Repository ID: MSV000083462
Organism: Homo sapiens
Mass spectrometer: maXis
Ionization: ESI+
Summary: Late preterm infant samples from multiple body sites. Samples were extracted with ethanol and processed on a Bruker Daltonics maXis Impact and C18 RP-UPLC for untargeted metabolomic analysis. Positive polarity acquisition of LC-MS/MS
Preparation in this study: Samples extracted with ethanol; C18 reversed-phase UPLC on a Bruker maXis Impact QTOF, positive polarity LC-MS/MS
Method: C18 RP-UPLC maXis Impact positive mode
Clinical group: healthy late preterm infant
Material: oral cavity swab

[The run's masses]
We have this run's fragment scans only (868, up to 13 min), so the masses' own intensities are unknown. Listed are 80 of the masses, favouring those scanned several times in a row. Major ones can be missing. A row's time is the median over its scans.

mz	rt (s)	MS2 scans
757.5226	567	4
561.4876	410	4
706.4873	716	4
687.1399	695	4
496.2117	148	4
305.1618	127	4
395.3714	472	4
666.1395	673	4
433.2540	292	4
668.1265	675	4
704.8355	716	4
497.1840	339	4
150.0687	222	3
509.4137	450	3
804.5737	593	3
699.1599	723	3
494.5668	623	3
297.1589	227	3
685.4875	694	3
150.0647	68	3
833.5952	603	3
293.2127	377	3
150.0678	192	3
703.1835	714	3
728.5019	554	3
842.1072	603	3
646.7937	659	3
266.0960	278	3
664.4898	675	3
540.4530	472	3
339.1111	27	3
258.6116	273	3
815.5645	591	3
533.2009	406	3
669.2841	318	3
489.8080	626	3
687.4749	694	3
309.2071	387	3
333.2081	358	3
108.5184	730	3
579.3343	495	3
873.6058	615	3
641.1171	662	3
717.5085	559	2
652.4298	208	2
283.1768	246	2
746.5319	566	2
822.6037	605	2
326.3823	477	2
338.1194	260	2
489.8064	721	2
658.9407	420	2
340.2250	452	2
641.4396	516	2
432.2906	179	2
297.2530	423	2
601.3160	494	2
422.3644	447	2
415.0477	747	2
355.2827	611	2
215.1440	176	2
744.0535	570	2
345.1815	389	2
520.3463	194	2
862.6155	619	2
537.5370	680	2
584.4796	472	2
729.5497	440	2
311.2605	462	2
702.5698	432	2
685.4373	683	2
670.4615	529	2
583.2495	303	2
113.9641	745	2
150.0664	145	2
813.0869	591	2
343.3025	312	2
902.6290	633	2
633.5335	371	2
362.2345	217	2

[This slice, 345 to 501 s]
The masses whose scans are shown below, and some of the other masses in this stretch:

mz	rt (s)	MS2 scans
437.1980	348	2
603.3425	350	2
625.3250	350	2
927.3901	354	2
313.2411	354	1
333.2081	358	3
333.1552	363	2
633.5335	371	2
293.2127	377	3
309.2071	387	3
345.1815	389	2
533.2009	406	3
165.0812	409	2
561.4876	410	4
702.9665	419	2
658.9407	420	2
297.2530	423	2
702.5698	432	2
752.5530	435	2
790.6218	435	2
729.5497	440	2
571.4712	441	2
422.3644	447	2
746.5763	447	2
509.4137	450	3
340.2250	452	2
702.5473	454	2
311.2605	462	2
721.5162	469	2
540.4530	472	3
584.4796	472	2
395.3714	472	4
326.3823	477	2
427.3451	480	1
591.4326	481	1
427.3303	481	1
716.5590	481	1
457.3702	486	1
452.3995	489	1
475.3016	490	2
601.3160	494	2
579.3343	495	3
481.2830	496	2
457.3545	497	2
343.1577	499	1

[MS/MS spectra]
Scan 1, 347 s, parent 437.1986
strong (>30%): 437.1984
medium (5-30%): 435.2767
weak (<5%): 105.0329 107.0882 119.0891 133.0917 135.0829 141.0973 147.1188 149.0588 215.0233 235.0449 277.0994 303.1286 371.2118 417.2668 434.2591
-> Tentative composition C24H30NaO6+. This scan alone may not settle the call.

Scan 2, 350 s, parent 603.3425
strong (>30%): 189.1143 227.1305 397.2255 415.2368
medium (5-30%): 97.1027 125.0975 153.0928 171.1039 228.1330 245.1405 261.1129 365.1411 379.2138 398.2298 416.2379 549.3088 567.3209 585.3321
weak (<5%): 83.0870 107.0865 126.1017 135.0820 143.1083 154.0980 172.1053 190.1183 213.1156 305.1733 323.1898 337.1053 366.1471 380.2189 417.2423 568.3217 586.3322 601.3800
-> Tentative composition C30H51O12+.
Peaks: 585.3321 = C30H49O11+ (H2O lost) | 567.3209 = C30H47O10+ (2 H2O lost) | 549.3088 = C30H45O9+ (3 H2O lost) | 415.2368 = C21H35O8+ (C9H16O4 lost) | 397.2255 = C21H33O7+ | 379.2138 = C21H31O6+ | 365.1411 = C15H25O10+ | 261.1129 = C15H17O4+ | 245.1405 = C12H21O5+ | 227.1305 = C12H19O4+ | 189.1143 = C9H17O4+ | 171.1039 = C9H15O3+ | 153.0928 = C9H13O2+ | 125.0975 = C8H13O+ | 97.1027 = C7H13+

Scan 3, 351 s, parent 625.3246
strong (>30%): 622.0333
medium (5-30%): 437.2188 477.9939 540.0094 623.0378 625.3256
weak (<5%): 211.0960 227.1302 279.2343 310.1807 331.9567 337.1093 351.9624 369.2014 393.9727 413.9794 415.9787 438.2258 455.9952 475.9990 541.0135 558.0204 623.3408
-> Tentative composition C30H50NaO12+. This scan alone may not settle the call. Some main peaks are unassigned, so the spectrum may be mixed.

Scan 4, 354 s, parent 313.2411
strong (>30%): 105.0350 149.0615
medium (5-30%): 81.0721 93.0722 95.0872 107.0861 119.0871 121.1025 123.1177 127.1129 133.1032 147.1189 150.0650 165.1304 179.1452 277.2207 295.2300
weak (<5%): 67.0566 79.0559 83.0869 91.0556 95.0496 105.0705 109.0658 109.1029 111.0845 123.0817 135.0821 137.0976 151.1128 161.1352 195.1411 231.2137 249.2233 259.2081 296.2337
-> Composition C18H33O4+; not identified further. This scan alone may not settle the call.
Peaks: 295.2300 = C18H31O3+ (H2O lost) | 179.1452 = C12H19O+ (C6H14O3 lost) | 151.1128 = C10H15O+ (C8H18O3 lost) | 149.0615 = C9H9O2+ | 147.1189 = C11H15+ | 133.1032 = C10H13+ | 127.1129 = C8H15O+ (C10H18O3 lost) | 123.1177 = C9H15+ (C9H18O4 lost) | 121.1025 = C9H13+ (C9H20O4 lost) | 119.0871 = C9H11+ | 109.1029 = C8H13+ | 107.0861 = C8H11+ | 105.0705 = C8H9+ | 105.0350 = C7H5O+ | 95.0872 = C7H11+

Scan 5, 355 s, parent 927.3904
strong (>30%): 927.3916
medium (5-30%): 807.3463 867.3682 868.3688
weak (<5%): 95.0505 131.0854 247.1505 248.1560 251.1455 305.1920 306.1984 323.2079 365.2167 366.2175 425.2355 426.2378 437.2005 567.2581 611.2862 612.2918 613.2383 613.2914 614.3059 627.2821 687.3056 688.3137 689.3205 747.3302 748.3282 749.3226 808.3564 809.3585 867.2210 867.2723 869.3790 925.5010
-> Mass differences fit C2H4O2 to 867.3682, C6H12O6 to 747.3302.

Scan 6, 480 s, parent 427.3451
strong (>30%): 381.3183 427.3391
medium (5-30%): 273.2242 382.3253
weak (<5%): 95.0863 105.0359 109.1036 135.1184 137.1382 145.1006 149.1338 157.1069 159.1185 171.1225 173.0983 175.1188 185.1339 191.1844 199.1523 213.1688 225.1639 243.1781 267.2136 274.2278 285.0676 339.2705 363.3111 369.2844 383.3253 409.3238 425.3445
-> Mass differences fit CH3NO to 382.3253. Low-mass fragments fit 95.0863 C7H11+.

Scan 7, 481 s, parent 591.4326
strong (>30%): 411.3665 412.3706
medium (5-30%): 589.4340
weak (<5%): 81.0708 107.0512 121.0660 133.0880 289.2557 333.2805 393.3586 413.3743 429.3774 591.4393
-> C35H59O7+; most likely C35H58O7 as [M+H]+. No structure assigned. This scan alone may not settle the call.
Peaks: 411.3665 = C29H47O+ (C6H12O6 lost)
Chance of each structure for C35H58O7 [M+H]+: CCC(CCC(C)C1CCC2C3C(=O)C=C4CC(OC5OC(CO)C(O)C(O)C5O)CCC4(C)C3CCC12C)C(C)C 34% | something else 66%

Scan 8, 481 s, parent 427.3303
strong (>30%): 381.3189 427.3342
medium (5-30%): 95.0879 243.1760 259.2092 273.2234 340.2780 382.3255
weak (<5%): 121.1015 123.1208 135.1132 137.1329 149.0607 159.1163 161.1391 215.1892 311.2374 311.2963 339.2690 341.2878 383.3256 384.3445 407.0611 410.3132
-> Formula candidates: C27H43N2O2+, score 0.10. Low-mass fragments fit 161.1391 C6H17N4O+.

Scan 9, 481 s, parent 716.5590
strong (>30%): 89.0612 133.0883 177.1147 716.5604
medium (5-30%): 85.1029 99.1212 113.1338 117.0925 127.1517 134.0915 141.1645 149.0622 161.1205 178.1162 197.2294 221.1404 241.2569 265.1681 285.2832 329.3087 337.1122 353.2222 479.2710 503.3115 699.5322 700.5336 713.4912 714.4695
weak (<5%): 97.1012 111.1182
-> Tentative composition C36H78NO12+.
Peaks: 716.5604 = C36H78NO12+ (precursor) | 699.5322 = C36H75O12+ (NH3 lost) | 503.3115 = C22H47O12+ | 221.1404 = C10H21O5+ | 141.1645 = C10H21+ | 117.0925 = C6H13O2+ | 113.1338 = C8H17+ | 111.1182 = C8H15+ | 97.1012 = C7H13+ | 89.0612 = C4H9O2+ | 85.1029 = C6H13+

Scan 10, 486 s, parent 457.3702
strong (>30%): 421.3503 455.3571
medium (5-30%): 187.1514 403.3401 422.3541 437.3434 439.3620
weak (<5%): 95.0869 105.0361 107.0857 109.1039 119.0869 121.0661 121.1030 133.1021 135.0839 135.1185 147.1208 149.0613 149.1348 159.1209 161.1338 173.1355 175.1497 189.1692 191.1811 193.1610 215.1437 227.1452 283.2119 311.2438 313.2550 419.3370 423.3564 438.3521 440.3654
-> Formula candidates: C30H49O3+, score 0.73; C27H53O3S+, score 0.27. Under C30H49O3+: fragment formulas: 439.3620 C30H47O2+, 421.3503 C30H45O+, 403.3401 C30H43+, 175.1497 C13H19+, 135.1185 C10H15+. Mass differences fit H2O to 439.3620, 2 H2O to 421.3503.

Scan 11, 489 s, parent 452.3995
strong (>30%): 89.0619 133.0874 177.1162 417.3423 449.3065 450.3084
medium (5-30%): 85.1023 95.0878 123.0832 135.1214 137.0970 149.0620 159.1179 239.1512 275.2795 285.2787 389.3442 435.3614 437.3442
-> Tentative composition C24H54NO6+. This scan alone may not settle the call. Some main peaks are unassigned, so the spectrum may be mixed.

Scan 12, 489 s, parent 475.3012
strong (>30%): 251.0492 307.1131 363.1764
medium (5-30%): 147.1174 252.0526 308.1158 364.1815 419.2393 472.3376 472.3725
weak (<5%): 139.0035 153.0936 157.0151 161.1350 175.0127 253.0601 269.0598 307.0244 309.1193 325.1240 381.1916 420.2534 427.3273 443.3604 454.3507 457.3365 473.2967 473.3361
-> C28H44O4P+; most likely C28H43O4P as [M+H]+. No structure assigned.
Peaks: 419.2393 = C24H36O4P+ (C4H8 lost) | 363.1764 = C20H28O4P+ (C8H16 lost) | 307.1131 = C16H20O4P+ (C12H24 lost) | 147.1174 = C11H15+

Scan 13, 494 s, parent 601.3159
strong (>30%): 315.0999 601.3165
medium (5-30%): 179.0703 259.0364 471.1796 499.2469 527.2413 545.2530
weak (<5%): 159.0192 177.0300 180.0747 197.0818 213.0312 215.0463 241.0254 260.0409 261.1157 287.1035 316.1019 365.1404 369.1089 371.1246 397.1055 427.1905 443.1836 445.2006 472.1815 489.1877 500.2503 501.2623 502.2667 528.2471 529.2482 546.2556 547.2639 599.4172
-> C28H51NaO10P+; most likely C28H51O10P as [M+Na]+. No structure assigned. This scan alone may not settle the call.
Peaks: 601.3165 = C28H51NaO10P+ (precursor) | 545.2530 = C24H43NaO10P+ (C4H8 lost) | 527.2413 = C24H41NaO9P+ (C4H10O lost) | 471.1796 = C20H33NaO9P+ (C8H18O lost) | 443.1836 = C19H33NaO8P+ (C9H18O2 lost) | 369.1089 = C15H23NaO7P+

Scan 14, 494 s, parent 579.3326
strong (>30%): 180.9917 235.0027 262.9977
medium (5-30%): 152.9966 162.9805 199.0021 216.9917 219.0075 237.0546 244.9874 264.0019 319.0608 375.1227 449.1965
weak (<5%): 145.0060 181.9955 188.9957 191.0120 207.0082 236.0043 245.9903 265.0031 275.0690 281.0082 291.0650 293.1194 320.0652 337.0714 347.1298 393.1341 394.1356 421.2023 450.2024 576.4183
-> Elutes with scan 13, and together they fit one molecule, C28H51O10P, as [M+Na]+ there and [M+H]+ here. That would make the ion C28H52O10P+.

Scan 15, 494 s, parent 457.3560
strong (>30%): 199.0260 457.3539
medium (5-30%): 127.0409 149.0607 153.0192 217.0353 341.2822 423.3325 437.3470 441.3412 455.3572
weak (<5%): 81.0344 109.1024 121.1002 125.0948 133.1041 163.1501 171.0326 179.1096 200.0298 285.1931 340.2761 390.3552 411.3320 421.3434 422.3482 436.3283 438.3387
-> Mass differences fit HF to 437.3470. Low-mass fragments fit 163.1501 C12H19+, 109.1024 C8H13+.

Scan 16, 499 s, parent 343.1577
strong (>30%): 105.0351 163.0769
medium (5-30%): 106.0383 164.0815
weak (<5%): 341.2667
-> Tentatively Di(propylene glycol) dibenzoate, CC(COCC(C)OC(=O)c1ccccc1)OC(=O)c1ccccc1 (C20H22O5, [M+H]+).
Peaks: 163.0769 = C10H11O2+ (C10H12O3 lost) | 105.0351 = C7H5O+
Chance of each structure for C20H22O5 [M+H]+: Di(propylene glycol) dibenzoate, CC(COCC(C)OC(=O)c1ccccc1)OC(=O)c1ccccc1 61% | 2-(2-benzoyloxypropoxy)propyl benzoate, CC(COC(=O)c1ccccc1)OCC(C)OC(=O)c1ccccc1 11% | 3-(3-benzoyloxypropoxy)propyl benzoate, O=C(OCCCOCCCOC(=O)c1ccccc1)c1ccccc1 10% | 2-(1-benzoyloxypropan-2-yloxy)propyl benzoate, CC(COC(=O)c1ccccc1)OC(C)COC(=O)c1ccccc1 9% | something else 9%

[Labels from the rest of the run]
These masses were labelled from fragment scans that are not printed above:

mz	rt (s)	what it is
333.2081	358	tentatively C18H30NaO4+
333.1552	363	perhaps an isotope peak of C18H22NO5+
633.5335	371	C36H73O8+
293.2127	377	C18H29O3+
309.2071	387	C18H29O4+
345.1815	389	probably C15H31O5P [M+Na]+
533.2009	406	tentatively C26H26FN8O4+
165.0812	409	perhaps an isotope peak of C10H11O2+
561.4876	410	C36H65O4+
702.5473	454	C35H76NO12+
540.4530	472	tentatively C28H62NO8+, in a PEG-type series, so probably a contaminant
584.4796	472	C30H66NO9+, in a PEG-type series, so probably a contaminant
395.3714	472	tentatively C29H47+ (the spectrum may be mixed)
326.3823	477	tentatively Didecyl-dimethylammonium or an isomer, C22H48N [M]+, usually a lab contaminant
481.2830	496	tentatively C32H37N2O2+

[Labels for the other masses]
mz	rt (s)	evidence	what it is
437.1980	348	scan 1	tentatively C24H30NaO6+
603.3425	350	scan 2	tentatively C30H51O12+
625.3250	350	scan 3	tentatively C30H50NaO12+ (the spectrum may be mixed)
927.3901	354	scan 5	unlabelled
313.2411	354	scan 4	probably C18H33O4+
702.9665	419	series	probably a PEG-type polymer or detergent, one of a series with steps of C2H4O
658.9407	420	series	probably a PEG-type polymer or detergent, one of a series with steps of C2H4O
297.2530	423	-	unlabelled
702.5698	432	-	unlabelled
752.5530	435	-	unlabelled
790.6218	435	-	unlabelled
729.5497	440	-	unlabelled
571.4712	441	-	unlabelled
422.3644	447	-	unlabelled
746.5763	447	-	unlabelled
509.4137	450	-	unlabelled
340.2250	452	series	probably a PEG-type polymer or detergent, one of a series with steps of C2H4O
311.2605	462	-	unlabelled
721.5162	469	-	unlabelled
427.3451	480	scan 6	unlabelled
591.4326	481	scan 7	probably C35H58O7 [M+H]+
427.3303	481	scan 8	unlabelled
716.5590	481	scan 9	tentatively C36H78NO12+, in a PEG-type series, so probably a contaminant
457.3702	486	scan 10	unlabelled
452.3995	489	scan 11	tentatively C24H54NO6+ (the spectrum may be mixed), in a PEG-type series, so probably a contaminant
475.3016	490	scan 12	probably C28H43O4P [M+H]+
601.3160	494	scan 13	probably C28H51O10P [M+Na]+
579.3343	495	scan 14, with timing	probably [M+H]+ of the molecule that gives 601.3160 (C28H51O10P)
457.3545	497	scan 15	unlabelled
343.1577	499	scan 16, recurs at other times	tentatively Di(propylene glycol) dibenzoate, C20H22O5 [M+H]+, usually a lab contaminant (perhaps background, or a peak's tail)

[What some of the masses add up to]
- At 494 s, 2 masses probably come from one molecule, C28H51O10P: 601.3160 [M+Na]+ and 579.3343 [M+H]+.